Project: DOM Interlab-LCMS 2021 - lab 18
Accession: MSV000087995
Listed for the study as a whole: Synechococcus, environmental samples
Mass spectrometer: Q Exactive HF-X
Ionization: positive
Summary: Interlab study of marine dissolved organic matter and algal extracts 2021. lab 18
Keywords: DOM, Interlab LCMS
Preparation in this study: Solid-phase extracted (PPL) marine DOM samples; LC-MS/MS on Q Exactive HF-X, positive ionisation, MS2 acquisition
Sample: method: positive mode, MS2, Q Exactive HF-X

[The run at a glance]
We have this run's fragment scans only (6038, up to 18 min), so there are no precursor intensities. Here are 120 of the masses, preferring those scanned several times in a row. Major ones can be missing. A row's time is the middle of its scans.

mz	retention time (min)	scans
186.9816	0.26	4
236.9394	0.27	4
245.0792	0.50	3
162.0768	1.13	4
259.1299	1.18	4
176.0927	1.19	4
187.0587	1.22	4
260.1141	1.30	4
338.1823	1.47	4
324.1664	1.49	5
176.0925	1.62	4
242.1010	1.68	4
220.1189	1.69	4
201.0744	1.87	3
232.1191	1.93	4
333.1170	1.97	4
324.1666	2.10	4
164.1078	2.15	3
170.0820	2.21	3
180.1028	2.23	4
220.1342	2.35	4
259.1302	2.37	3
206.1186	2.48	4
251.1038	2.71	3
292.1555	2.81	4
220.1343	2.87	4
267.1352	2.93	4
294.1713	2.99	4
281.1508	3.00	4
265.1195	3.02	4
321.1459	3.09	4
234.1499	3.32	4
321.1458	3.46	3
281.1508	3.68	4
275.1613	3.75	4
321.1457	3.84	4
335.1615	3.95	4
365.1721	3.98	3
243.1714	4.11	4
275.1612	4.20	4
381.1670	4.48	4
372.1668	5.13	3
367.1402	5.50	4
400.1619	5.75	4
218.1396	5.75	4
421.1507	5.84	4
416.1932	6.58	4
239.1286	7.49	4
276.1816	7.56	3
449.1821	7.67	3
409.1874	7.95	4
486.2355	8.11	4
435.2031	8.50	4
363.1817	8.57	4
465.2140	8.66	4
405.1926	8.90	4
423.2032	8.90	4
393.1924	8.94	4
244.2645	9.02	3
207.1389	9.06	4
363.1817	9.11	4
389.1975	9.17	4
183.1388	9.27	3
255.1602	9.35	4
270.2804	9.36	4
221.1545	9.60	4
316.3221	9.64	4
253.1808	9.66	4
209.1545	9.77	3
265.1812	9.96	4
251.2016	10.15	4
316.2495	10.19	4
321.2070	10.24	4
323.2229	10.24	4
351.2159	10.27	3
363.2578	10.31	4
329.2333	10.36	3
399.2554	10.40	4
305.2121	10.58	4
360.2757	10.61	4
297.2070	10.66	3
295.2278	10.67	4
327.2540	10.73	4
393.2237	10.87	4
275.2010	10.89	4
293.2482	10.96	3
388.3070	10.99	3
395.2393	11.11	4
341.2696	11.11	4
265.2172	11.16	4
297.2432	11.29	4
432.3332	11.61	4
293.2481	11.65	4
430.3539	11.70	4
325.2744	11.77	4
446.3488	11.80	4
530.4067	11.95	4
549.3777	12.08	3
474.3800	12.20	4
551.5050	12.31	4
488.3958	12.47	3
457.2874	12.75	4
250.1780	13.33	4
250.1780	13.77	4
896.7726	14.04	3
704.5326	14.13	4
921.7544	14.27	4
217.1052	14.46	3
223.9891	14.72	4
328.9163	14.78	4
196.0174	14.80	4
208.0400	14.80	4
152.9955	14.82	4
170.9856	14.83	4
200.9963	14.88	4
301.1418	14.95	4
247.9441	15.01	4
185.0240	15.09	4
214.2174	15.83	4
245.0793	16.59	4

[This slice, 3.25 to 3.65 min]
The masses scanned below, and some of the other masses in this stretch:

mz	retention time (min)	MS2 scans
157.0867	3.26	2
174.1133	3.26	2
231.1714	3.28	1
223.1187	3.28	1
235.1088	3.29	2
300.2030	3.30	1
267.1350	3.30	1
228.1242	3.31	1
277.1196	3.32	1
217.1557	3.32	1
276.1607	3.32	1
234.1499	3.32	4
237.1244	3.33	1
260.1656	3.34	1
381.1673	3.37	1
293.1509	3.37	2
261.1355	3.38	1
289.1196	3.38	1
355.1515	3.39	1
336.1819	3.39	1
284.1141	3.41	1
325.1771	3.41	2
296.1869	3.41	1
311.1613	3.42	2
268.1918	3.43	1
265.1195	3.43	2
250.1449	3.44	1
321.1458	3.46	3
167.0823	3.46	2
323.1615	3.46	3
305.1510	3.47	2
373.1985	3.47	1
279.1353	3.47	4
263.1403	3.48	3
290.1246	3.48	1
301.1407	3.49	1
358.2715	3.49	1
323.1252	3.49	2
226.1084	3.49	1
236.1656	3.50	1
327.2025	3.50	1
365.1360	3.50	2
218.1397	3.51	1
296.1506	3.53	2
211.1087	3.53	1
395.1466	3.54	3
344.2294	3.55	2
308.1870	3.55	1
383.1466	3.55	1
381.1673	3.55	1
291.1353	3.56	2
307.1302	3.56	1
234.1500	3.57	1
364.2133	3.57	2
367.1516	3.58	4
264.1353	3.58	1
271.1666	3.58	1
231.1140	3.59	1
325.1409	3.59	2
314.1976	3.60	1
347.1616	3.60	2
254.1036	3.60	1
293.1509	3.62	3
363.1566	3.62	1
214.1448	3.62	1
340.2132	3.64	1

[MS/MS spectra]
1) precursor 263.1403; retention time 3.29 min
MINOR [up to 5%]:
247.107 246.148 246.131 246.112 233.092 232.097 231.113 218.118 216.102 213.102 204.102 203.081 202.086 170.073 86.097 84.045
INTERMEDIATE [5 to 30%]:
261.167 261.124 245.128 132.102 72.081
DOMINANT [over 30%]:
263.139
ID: Best ion formula, uncertain: C14H19N2O3+.
Peaks:
- m/z 263.139 precursor
- m/z 247.107 C13H15N2O3+ (CH4 lost)
- m/z 246.112 C14H16NO3+ (NH3 lost)
- m/z 245.128 C14H17N2O2+ (H2O lost)
- m/z 233.092 C12H13N2O3+ (C2H6 lost)
- m/z 232.097 C13H14NO3+ (CH5N lost)
- m/z 231.113 C13H15N2O2+ (CH4O lost)
- m/z 218.118 C13H16NO2+ (CH3NO lost)
- m/z 216.102 C13H14NO2+ (CH5NO lost)
- m/z 213.102 C13H13N2O+
- m/z 204.102 C12H14NO2+ (C2H5NO lost)
- m/z 203.081 C11H11N2O2+ (C3H8O lost)
- m/z 202.086 C12H12NO2+ (C2H7NO lost)
- m/z 132.102 C6H14NO2+
- m/z 86.097 C5H12N+
- m/z 84.045 C4H6NO+
- m/z 72.081 C4H10N+

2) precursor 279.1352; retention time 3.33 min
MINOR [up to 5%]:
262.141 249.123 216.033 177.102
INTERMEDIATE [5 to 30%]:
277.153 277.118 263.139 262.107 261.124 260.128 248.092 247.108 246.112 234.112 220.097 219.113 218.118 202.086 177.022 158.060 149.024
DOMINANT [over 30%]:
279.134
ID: Best ion formula, uncertain: C14H19N2O4+.
Peaks:
- m/z 279.134 precursor
- m/z 262.107 C14H16NO4+ (NH3 lost)
- m/z 261.124 C14H17N2O3+ (H2O lost)
- m/z 249.123 C13H17N2O3+ (CH2O lost)
- m/z 248.092 C13H14NO4+ (CH5N lost)
- m/z 247.108 C13H15N2O3+ (CH4O lost)
- m/z 234.112 C13H16NO3+ (CH3NO lost)
- m/z 220.097 C12H14NO3+ (C2H5NO lost)
- m/z 219.113 C12H15N2O2+ (C2H4O2 lost)
- m/z 218.118 C13H16NO2+ (CH3NO2 lost)
- m/z 202.086 C12H12NO2+ (C2H7NO2 lost)
- m/z 177.102 C10H13N2O+
- m/z 158.060 C10H8NO+
- m/z 149.024 C8H5O3+

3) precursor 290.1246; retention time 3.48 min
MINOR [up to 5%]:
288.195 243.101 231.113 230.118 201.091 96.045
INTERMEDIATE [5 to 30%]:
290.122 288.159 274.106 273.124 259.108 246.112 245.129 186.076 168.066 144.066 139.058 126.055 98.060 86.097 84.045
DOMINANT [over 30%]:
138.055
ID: Ion formula C12H20NO7+; adduct and structure open.
Peaks:
- m/z 290.122 precursor
- m/z 186.076 C8H12NO4+
- m/z 168.066 C8H10NO3+
- m/z 144.066 C6H10NO3+
- m/z 138.055 C7H8NO2+
- m/z 126.055 C6H8NO2+
- m/z 98.060 C5H8NO+
- m/z 86.097 C5H12N+
- m/z 84.045 C4H6NO+
Ranked candidates for C12H19NO7 [M+H]+:
- C=C(C)C(=O)OC1OC(CO)C(O)C(O)C1NC(C)=O (0.13)
- CC(=O)N(C(=O)C1CC1)C1C(O)OC(CO)C(O)C1O (in silico) (0.04)
- C=C(C)C(=O)OCC1OC(O)C(NC(C)=O)C(O)C1O (0.03)
- not listed (0.80)

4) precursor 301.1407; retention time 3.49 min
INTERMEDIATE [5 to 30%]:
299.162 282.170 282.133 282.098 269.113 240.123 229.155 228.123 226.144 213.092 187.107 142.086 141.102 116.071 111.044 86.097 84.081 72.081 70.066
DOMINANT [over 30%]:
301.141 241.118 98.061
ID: Precursor loses CH4O to 269.113, C2H4O2 to 241.118, C8H13NO5 to 98.061. Low-mass fragments fit 116.071 C5H10NO2+, 98.061 C5H8NO+, 86.097 C5H12N+, 84.081 C5H10N+, 72.081 C4H10N+, 70.066 C4H8N+. Often a marker: 86.097 (leucine or isoleucine immonium), 70.066 (proline immonium); isomers are possible. Formula candidates: C13H21N2O6+ 0.38.

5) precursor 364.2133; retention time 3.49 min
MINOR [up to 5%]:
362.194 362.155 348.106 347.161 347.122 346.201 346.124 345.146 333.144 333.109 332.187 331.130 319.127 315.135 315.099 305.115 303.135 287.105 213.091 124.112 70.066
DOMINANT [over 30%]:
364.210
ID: Best ion formula, uncertain: C20H30NO5+. This scan alone may not settle the call.

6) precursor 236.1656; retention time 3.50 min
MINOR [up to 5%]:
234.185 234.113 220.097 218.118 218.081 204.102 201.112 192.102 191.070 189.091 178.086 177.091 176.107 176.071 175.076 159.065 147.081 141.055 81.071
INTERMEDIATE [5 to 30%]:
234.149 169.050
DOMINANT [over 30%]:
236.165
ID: Best ion formula, uncertain: C14H22NO2+.

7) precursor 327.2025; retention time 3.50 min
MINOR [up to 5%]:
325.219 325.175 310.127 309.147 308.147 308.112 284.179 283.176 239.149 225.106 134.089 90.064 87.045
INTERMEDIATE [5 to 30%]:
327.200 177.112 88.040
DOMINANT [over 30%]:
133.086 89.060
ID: [M+H]+ of C14H30O8: heptaethylene glycol, OCCOCCOCCOCCOCCOCCOCCO. Likely class: Organooxygen compounds.
Peaks:
- m/z 327.200 precursor
- m/z 177.112 C8H17O4+ (*CCOCCOCCOCCO)
- m/z 133.086 C6H13O3+ (*CCOCCOCCO)
- m/z 89.060 C4H9O2+ (*CCOCCO)
Ranked candidates for C14H30O8 [M+H]+:
- heptaethylene glycol, OCCOCCOCCOCCOCCOCCOCCO (0.93)
- not listed (0.07)

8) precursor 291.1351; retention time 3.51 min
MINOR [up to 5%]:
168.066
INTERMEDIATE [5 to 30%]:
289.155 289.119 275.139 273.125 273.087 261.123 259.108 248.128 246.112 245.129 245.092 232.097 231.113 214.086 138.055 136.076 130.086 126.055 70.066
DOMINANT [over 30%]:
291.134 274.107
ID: Ion formula C15H19N2O4+; adduct and structure open.
Peaks:
- m/z 291.134 precursor
- m/z 274.107 C15H16NO4+ (NH3 lost)
- m/z 273.125 C15H17N2O3+ (H2O lost)
- m/z 261.123 C14H17N2O3+ (CH2O lost)
- m/z 259.108 C14H15N2O3+ (CH4O lost)
- m/z 248.128 C14H18NO3+ (HNCO lost)
- m/z 246.112 C14H16NO3+ (CH3NO lost)
- m/z 245.129 C14H17N2O2+ (CH2O2 lost)
- m/z 245.092 C13H13N2O3+ (C2H6O lost)
- m/z 232.097 C13H14NO3+ (C2H5NO lost)
- m/z 231.113 C13H15N2O2+ (C2H4O2 lost)
- m/z 214.086 C13H12NO2+ (C2H7NO2 lost)
- m/z 168.066 C8H10NO3+
- m/z 138.055 C7H8NO2+
- m/z 136.076 C8H10NO+
- m/z 130.086 C6H12NO2+
- m/z 126.055 C6H8NO2+
- m/z 70.066 C4H8N+

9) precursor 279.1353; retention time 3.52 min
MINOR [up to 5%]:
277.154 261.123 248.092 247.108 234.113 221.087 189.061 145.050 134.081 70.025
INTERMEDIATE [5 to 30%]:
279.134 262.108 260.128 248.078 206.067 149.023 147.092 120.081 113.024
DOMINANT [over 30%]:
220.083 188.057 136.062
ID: Ion formula C14H19N2O4+; adduct and structure open. This scan alone may not settle the call.

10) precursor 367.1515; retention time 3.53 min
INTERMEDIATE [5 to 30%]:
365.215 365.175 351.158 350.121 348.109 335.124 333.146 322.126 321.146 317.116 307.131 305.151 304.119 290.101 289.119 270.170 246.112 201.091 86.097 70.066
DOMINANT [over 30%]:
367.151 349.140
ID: Best ion formula, uncertain: C17H23N2O7+. This scan alone may not settle the call.
Peaks:
- m/z 367.151 precursor
- m/z 349.140 C17H21N2O6+ (H2O lost)
- m/z 335.124 C16H19N2O6+ (CH4O lost)
- m/z 321.146 C16H21N2O5+ (CH2O2 lost)
- m/z 317.116 C16H17N2O5+
- m/z 307.131 C15H19N2O5+ (C2H4O2 lost)
- m/z 305.151 C16H21N2O4+ (CH2O3 lost)
- m/z 304.119 C16H18NO5+ (CH5NO2 lost)
- m/z 290.101 C15H16NO5+ (C2H7NO2 lost)
- m/z 289.119 C15H17N2O4+ (C2H6O3 lost)
- m/z 246.112 C14H16NO3+
- m/z 201.091 C13H13O2+
- m/z 86.097 C5H12N+
- m/z 70.066 C4H8N+

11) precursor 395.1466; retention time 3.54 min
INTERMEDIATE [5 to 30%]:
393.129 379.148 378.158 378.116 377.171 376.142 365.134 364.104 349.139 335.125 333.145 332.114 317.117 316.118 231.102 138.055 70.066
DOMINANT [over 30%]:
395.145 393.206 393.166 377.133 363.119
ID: Precursor loses CH5N to 364.104, CH4O to 363.119, C2H4O2 to 335.125. Low-mass fragments fit 70.066 C4H8N+. Often a marker: 70.066 (proline immonium); isomers are possible.

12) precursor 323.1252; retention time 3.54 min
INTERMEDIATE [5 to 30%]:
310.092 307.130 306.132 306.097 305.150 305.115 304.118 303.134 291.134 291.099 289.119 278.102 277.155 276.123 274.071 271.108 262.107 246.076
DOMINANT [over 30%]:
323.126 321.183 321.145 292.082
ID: Precursor loses H2O to 305.115, CH5N to 292.082, CH4O to 291.099, CH3NO to 278.102.

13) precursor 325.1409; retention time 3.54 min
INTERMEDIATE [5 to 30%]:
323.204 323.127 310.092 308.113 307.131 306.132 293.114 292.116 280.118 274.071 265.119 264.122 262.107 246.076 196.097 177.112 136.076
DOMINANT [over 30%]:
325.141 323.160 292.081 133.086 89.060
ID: Ion C15H21N2O6+, likely [M+NH4]+ of C15H17NO6; structure open.
Peaks:
- m/z 325.141 precursor
- m/z 308.113 C15H18NO6+ (NH3 lost)
- m/z 307.131 C15H19N2O5+ (H2O lost)
- m/z 293.114 C14H17N2O5+ (CH4O lost)
- m/z 280.118 C14H18NO5+ (CH3NO lost)
- m/z 265.119 C13H17N2O4+ (C2H4O2 lost)
- m/z 264.122 C14H18NO4+ (CH3NO2 lost)
- m/z 262.107 C14H16NO4+ (CH5NO2 lost)
- m/z 246.076 C13H12NO4+
- m/z 196.097 C10H14NO3+
- m/z 177.112 C8H17O4+
- m/z 136.076 C8H10NO+
- m/z 133.086 C6H13O3+
- m/z 89.060 C4H9O2+

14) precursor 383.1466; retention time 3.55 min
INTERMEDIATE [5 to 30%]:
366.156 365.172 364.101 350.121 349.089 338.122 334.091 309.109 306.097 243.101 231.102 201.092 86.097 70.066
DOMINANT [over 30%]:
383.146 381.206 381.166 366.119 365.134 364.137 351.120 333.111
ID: Precursor loses NH3 to 366.119, H2O to 365.134, CH4O to 351.120. Low-mass fragments fit 86.097 C5H12N+, 70.066 C4H8N+. Often a marker: 86.097 (leucine or isoleucine immonium), 70.066 (proline immonium); isomers are possible.

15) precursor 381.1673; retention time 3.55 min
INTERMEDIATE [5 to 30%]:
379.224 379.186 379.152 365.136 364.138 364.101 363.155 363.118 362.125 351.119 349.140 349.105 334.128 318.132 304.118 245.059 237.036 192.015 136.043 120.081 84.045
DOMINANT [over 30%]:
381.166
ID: Best ion formula, uncertain: C18H25N2O7+. This ion alone may not settle the call.
Peaks:
- m/z 381.166 precursor
- m/z 365.136 C17H21N2O7+ (CH4 lost)
- m/z 364.138 C18H22NO7+ (NH3 lost)
- m/z 363.155 C18H23N2O6+ (H2O lost)
- m/z 351.119 C16H19N2O7+ (C2H6 lost)
- m/z 349.140 C17H21N2O6+ (CH4O lost)
- m/z 334.128 C17H20NO6+ (CH5NO lost)
- m/z 304.118 C16H18NO5+ (C2H7NO2 lost)
- m/z 192.015 C5H6NO7+
- m/z 120.081 C8H10N+
- m/z 84.045 C4H6NO+

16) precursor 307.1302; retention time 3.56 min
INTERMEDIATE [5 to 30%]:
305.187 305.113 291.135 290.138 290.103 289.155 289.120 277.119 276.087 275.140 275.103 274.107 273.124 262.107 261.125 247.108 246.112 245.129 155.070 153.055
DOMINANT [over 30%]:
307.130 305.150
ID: Best ion formula, uncertain: C15H19N2O5+.
Peaks:
- m/z 307.130 precursor
- m/z 290.103 C15H16NO5+ (NH3 lost)
- m/z 289.120 C15H17N2O4+ (H2O lost)
- m/z 277.119 C14H17N2O4+ (CH2O lost)
- m/z 276.087 C14H14NO5+ (CH5N lost)
- m/z 275.103 C14H15N2O4+ (CH4O lost)
- m/z 262.107 C14H16NO4+ (CH3NO lost)
- m/z 261.125 C14H17N2O3+ (CH2O2 lost)
- m/z 247.108 C13H15N2O3+ (C2H4O2 lost)
- m/z 246.112 C14H16NO3+ (CH3NO2 lost)
- m/z 245.129 C14H17N2O2+ (CH2O3 lost)
- m/z 155.070 C8H11O3+
- m/z 153.055 C8H9O3+

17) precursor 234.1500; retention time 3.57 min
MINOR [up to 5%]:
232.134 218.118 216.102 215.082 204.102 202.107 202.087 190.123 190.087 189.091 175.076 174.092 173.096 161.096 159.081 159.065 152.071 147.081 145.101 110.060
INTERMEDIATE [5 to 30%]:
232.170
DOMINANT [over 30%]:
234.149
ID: Best ion formula, uncertain: C14H20NO2+.
Peaks:
- m/z 234.149 precursor
- m/z 218.118 C13H16NO2+ (CH4 lost)
- m/z 204.102 C12H14NO2+ (C2H6 lost)
- m/z 190.123 C12H16NO+ (C2H4O lost)
- m/z 190.087 C11H12NO2+ (C3H8 lost)
- m/z 189.091 C12H13O2+ (C2H7N lost)
- m/z 175.076 C11H11O2+ (C3H9N lost)
- m/z 174.092 C11H12NO+ (C3H8O lost)
- m/z 173.096 C12H13O+ (C2H7NO lost)
- m/z 161.096 C11H13O+ (C3H7NO lost)
- m/z 159.081 C11H11O+ (C3H9NO lost)
- m/z 152.071 C8H10NO2+ (C6H10 lost)
- m/z 147.081 C10H11O+ (C4H9NO lost)
- m/z 145.101 C11H13+ (C3H7NO2 lost)
- m/z 110.060 C6H8NO+

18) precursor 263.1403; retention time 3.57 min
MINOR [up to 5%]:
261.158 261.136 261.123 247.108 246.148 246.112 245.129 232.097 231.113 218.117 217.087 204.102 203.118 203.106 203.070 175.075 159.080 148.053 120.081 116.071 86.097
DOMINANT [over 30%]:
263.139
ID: Ion formula C14H19N2O3+; adduct and structure open. This scan alone may not settle the call.
Peaks:
- m/z 263.139 precursor
- m/z 247.108 C13H15N2O3+ (CH4 lost)
- m/z 246.112 C14H16NO3+ (NH3 lost)
- m/z 245.129 C14H17N2O2+ (H2O lost)
- m/z 232.097 C13H14NO3+ (CH5N lost)
- m/z 231.113 C13H15N2O2+ (CH4O lost)
- m/z 218.117 C13H16NO2+ (CH3NO lost)
- m/z 217.087 C13H13O3+ (CH6N2 lost)
- m/z 204.102 C12H14NO2+ (C2H5NO lost)
- m/z 203.118 C12H15N2O+ (C2H4O2 lost)
- m/z 203.106 C13H15O2+ (CH4N2O lost)
- m/z 203.070 C12H11O3+ (C2H8N2 lost)
- m/z 175.075 C11H11O2+ (C3H8N2O lost)
- m/z 159.080 C11H11O+
- m/z 148.053 C9H8O2+•
- m/z 120.081 C8H10N+
- m/z 116.071 C5H10NO2+
- m/z 86.097 C5H12N+

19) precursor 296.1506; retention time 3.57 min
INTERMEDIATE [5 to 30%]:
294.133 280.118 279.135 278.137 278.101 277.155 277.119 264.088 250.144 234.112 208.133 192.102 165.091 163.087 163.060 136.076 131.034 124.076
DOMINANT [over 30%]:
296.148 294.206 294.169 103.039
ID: Ion formula C15H22NO5+; adduct and structure open. This scan alone may not settle the call.

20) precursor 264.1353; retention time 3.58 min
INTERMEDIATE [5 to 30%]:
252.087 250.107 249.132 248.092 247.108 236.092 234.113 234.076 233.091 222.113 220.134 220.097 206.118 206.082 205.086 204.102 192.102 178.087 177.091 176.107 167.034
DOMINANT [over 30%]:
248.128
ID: Precursor loses NH3 to 247.108.

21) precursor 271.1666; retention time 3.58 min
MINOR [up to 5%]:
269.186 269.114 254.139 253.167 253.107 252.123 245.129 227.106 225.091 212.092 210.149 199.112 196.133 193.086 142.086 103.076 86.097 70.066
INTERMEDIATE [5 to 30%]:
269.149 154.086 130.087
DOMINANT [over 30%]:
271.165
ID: Precursor loses NH3 to 254.139, C3H9N to 212.092, C2H5NO2 to 196.133. Formula candidates: C13H23N2O4+ 0.75. If right, neutral C13H22N2O4, [M+H]+. Under C13H23N2O4+: assigned product ions: 254.139 C13H20NO4+, 212.092 C10H14NO4+, 210.149 C12H20NO2+, 196.133 C11H18NO2+, 193.086 C11H13O3+, 154.086 C8H12NO2+, 142.086 C7H12NO2+, 130.087 C6H12NO2+, 103.076 C5H11O2+, 86.097 C5H12N+, 70.066 C4H8N+.

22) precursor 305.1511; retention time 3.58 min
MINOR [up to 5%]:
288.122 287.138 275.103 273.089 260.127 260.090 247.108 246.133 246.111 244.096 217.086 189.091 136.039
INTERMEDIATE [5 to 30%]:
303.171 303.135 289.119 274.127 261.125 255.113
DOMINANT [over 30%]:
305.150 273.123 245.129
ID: Ion C16H21N2O4+, likely [M+H]+ of C16H20N2O4; structure open.
Peaks:
- m/z 305.150 precursor
- m/z 289.119 C15H17N2O4+ (CH4 lost)
- m/z 273.123 C15H17N2O3+ (CH4O lost)
- m/z 261.125 C14H17N2O3+ (C2H4O lost)
- m/z 260.127 C15H18NO3+ (CH3NO lost)
- m/z 255.113 C15H15N2O2+
- m/z 245.129 C14H17N2O2+ (C2H4O2 lost)

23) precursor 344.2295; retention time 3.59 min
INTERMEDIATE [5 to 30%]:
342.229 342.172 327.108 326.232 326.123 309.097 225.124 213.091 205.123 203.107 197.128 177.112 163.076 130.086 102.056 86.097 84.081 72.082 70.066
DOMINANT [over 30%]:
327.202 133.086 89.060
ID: Appears at about the same time as scan 7, and the two masses fit one molecule, C14H30O8, as [M+H]+ there and [M+NH4]+ here. That would make the ion C14H34NO8+.
Peaks:
- m/z 327.202 C14H31O8+ (NH3 lost)
- m/z 177.112 C8H17O4+
- m/z 163.076 C10H11O2+
- m/z 133.086 C6H13O3+
- m/z 89.060 C4H9O2+

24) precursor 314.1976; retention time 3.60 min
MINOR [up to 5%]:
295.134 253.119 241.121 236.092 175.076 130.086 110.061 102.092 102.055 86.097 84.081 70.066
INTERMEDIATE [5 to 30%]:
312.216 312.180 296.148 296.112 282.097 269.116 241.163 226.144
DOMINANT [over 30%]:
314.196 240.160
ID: Best ion formula, uncertain: C16H28NO5+. The call may need more than this one scan.
Peaks:
- m/z 314.196 precursor
- m/z 240.160 C13H22NO3+ (C3H6O2 lost)
- m/z 226.144 C12H20NO3+ (C4H8O2 lost)

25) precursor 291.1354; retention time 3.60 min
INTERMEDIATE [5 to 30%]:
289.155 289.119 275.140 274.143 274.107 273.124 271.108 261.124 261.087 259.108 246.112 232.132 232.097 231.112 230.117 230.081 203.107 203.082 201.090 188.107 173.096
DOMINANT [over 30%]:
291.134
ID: Ion formula C15H19N2O4+; adduct and structure open.
Peaks:
- m/z 291.134 precursor
- m/z 274.107 C15H16NO4+ (NH3 lost)
- m/z 273.124 C15H17N2O3+ (H2O lost)
- m/z 261.124 C14H17N2O3+ (CH2O lost)
- m/z 261.087 C13H13N2O4+ (C2H6 lost)
- m/z 259.108 C14H15N2O3+ (CH4O lost)
- m/z 246.112 C14H16NO3+ (CH3NO lost)
- m/z 232.132 C14H18NO2+ (CHNO2 lost)
- m/z 232.097 C13H14NO3+ (C2H5NO lost)
- m/z 231.112 C13H15N2O2+ (C2H4O2 lost)
- m/z 230.117 C14H16NO2+ (CH3NO2 lost)
- m/z 230.081 C13H12NO3+ (C2H7NO lost)
- m/z 203.107 C13H15O2+ (C2H4N2O2 lost)
- m/z 203.082 C11H11N2O2+ (C4H8O2 lost)
- m/z 201.090 C13H13O2+ (C2H6N2O2 lost)
- m/z 188.107 C12H14NO+
- m/z 173.096 C12H13O+

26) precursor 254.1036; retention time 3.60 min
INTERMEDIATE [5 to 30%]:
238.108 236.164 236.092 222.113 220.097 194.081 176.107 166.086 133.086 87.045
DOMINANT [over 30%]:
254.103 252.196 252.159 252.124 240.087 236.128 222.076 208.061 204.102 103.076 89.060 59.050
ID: Best ion formula, uncertain: C12H16NO5+.
Peaks:
- m/z 254.103 precursor
- m/z 240.087 C11H14NO5+ (CH2 lost)
- m/z 236.092 C12H14NO4+ (H2O lost)
- m/z 222.076 C11H12NO4+ (CH4O lost)
- m/z 208.061 C10H10NO4+ (C2H6O lost)
- m/z 194.081 C10H12NO3+ (C2H4O2 lost)
- m/z 176.107 C11H14NO+ (CH2O4 lost)
- m/z 166.086 C9H12NO2+ (C3H4O3 lost)
- m/z 133.086 C6H13O3+
- m/z 103.076 C5H11O2+
- m/z 89.060 C4H9O2+
- m/z 87.045 C4H7O2+
- m/z 59.050 C3H7O+

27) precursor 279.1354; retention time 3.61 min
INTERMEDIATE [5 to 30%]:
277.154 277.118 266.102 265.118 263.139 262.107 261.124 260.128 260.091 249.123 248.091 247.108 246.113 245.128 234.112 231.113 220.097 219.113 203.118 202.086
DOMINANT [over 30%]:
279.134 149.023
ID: Best ion formula, uncertain: C14H19N2O4+.
Peaks:
- m/z 279.134 precursor
- m/z 265.118 C13H17N2O4+ (CH2 lost)
- m/z 262.107 C14H16NO4+ (NH3 lost)
- m/z 261.124 C14H17N2O3+ (H2O lost)
- m/z 249.123 C13H17N2O3+ (CH2O lost)
- m/z 248.091 C13H14NO4+ (CH5N lost)
- m/z 247.108 C13H15N2O3+ (CH4O lost)
- m/z 234.112 C13H16NO3+ (CH3NO lost)
- m/z 231.113 C13H15N2O2+ (CH4O2 lost)
- m/z 220.097 C12H14NO3+ (C2H5NO lost)
- m/z 219.113 C12H15N2O2+ (C2H4O2 lost)
- m/z 203.118 C12H15N2O+ (C2H4O3 lost)
- m/z 202.086 C12H12NO2+ (C2H7NO2 lost)
- m/z 149.023 C8H5O3+

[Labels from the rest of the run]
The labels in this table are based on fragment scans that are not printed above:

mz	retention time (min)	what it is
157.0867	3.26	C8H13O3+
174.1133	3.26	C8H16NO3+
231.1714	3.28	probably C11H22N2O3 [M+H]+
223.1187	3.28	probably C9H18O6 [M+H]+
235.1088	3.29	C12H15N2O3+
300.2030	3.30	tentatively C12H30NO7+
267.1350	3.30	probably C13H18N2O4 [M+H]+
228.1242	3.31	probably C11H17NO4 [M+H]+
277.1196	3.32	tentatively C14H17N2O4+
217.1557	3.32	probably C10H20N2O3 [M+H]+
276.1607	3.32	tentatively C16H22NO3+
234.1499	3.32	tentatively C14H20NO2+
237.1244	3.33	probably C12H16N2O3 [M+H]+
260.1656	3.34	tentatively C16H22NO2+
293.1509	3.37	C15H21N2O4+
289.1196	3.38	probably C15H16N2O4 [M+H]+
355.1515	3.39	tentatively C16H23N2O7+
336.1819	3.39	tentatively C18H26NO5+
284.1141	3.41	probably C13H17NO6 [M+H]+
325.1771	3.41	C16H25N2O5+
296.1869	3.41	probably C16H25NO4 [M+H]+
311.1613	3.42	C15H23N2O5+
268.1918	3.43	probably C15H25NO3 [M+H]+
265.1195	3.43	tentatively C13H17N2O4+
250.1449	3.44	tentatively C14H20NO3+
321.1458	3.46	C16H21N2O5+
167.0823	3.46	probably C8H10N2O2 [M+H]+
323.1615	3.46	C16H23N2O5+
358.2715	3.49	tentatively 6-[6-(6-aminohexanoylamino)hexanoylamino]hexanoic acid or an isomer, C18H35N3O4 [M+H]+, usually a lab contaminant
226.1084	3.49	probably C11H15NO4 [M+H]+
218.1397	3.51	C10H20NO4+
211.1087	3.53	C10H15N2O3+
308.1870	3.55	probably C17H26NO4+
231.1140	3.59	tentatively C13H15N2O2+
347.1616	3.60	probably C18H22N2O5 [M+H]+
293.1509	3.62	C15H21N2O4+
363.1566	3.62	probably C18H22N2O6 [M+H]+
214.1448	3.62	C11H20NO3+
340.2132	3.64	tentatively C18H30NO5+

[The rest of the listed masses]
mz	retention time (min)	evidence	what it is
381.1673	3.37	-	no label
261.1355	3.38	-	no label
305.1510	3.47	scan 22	probably C16H20N2O4 [M+H]+
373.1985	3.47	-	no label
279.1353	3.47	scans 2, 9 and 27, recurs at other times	tentatively C14H19N2O4+ (perhaps background, or a peak's tail)
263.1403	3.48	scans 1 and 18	tentatively C14H19N2O3+
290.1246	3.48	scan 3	C12H20NO7+
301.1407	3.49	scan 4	no label
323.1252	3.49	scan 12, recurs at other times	no label (perhaps background, or a peak's tail)
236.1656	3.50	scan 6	tentatively C14H22NO2+
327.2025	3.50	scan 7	heptaethylene glycol, C14H30O8 [M+H]+, usually a lab contaminant
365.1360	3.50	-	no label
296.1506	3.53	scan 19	probably C15H22NO5+
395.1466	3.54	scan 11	no label
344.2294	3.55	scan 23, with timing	probably [M+NH4]+ of the molecule that gives 327.2025 (heptaethylene glycol), usually a lab contaminant
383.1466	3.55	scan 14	no label
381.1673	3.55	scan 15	tentatively C18H25N2O7+
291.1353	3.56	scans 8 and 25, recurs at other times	C15H19N2O4+ (perhaps background, or a peak's tail)
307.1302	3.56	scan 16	tentatively C15H19N2O5+
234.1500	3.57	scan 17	tentatively C14H20NO2+
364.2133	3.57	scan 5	tentatively C20H30NO5+
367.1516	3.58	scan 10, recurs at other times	tentatively C17H23N2O7+ (perhaps background, or a peak's tail)
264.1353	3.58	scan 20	no label
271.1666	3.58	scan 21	no label
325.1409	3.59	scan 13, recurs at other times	probably C15H17NO6 [M+NH4]+ (perhaps background, or a peak's tail)
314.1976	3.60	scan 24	tentatively C16H28NO5+
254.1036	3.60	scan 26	tentatively C12H16NO5+

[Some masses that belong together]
- At 3.50 min, 2 masses probably come from one molecule, heptaethylene glycol (C14H30O8), usually a lab contaminant: 327.2025 [M+H]+ and 344.2294 [M+NH4]+.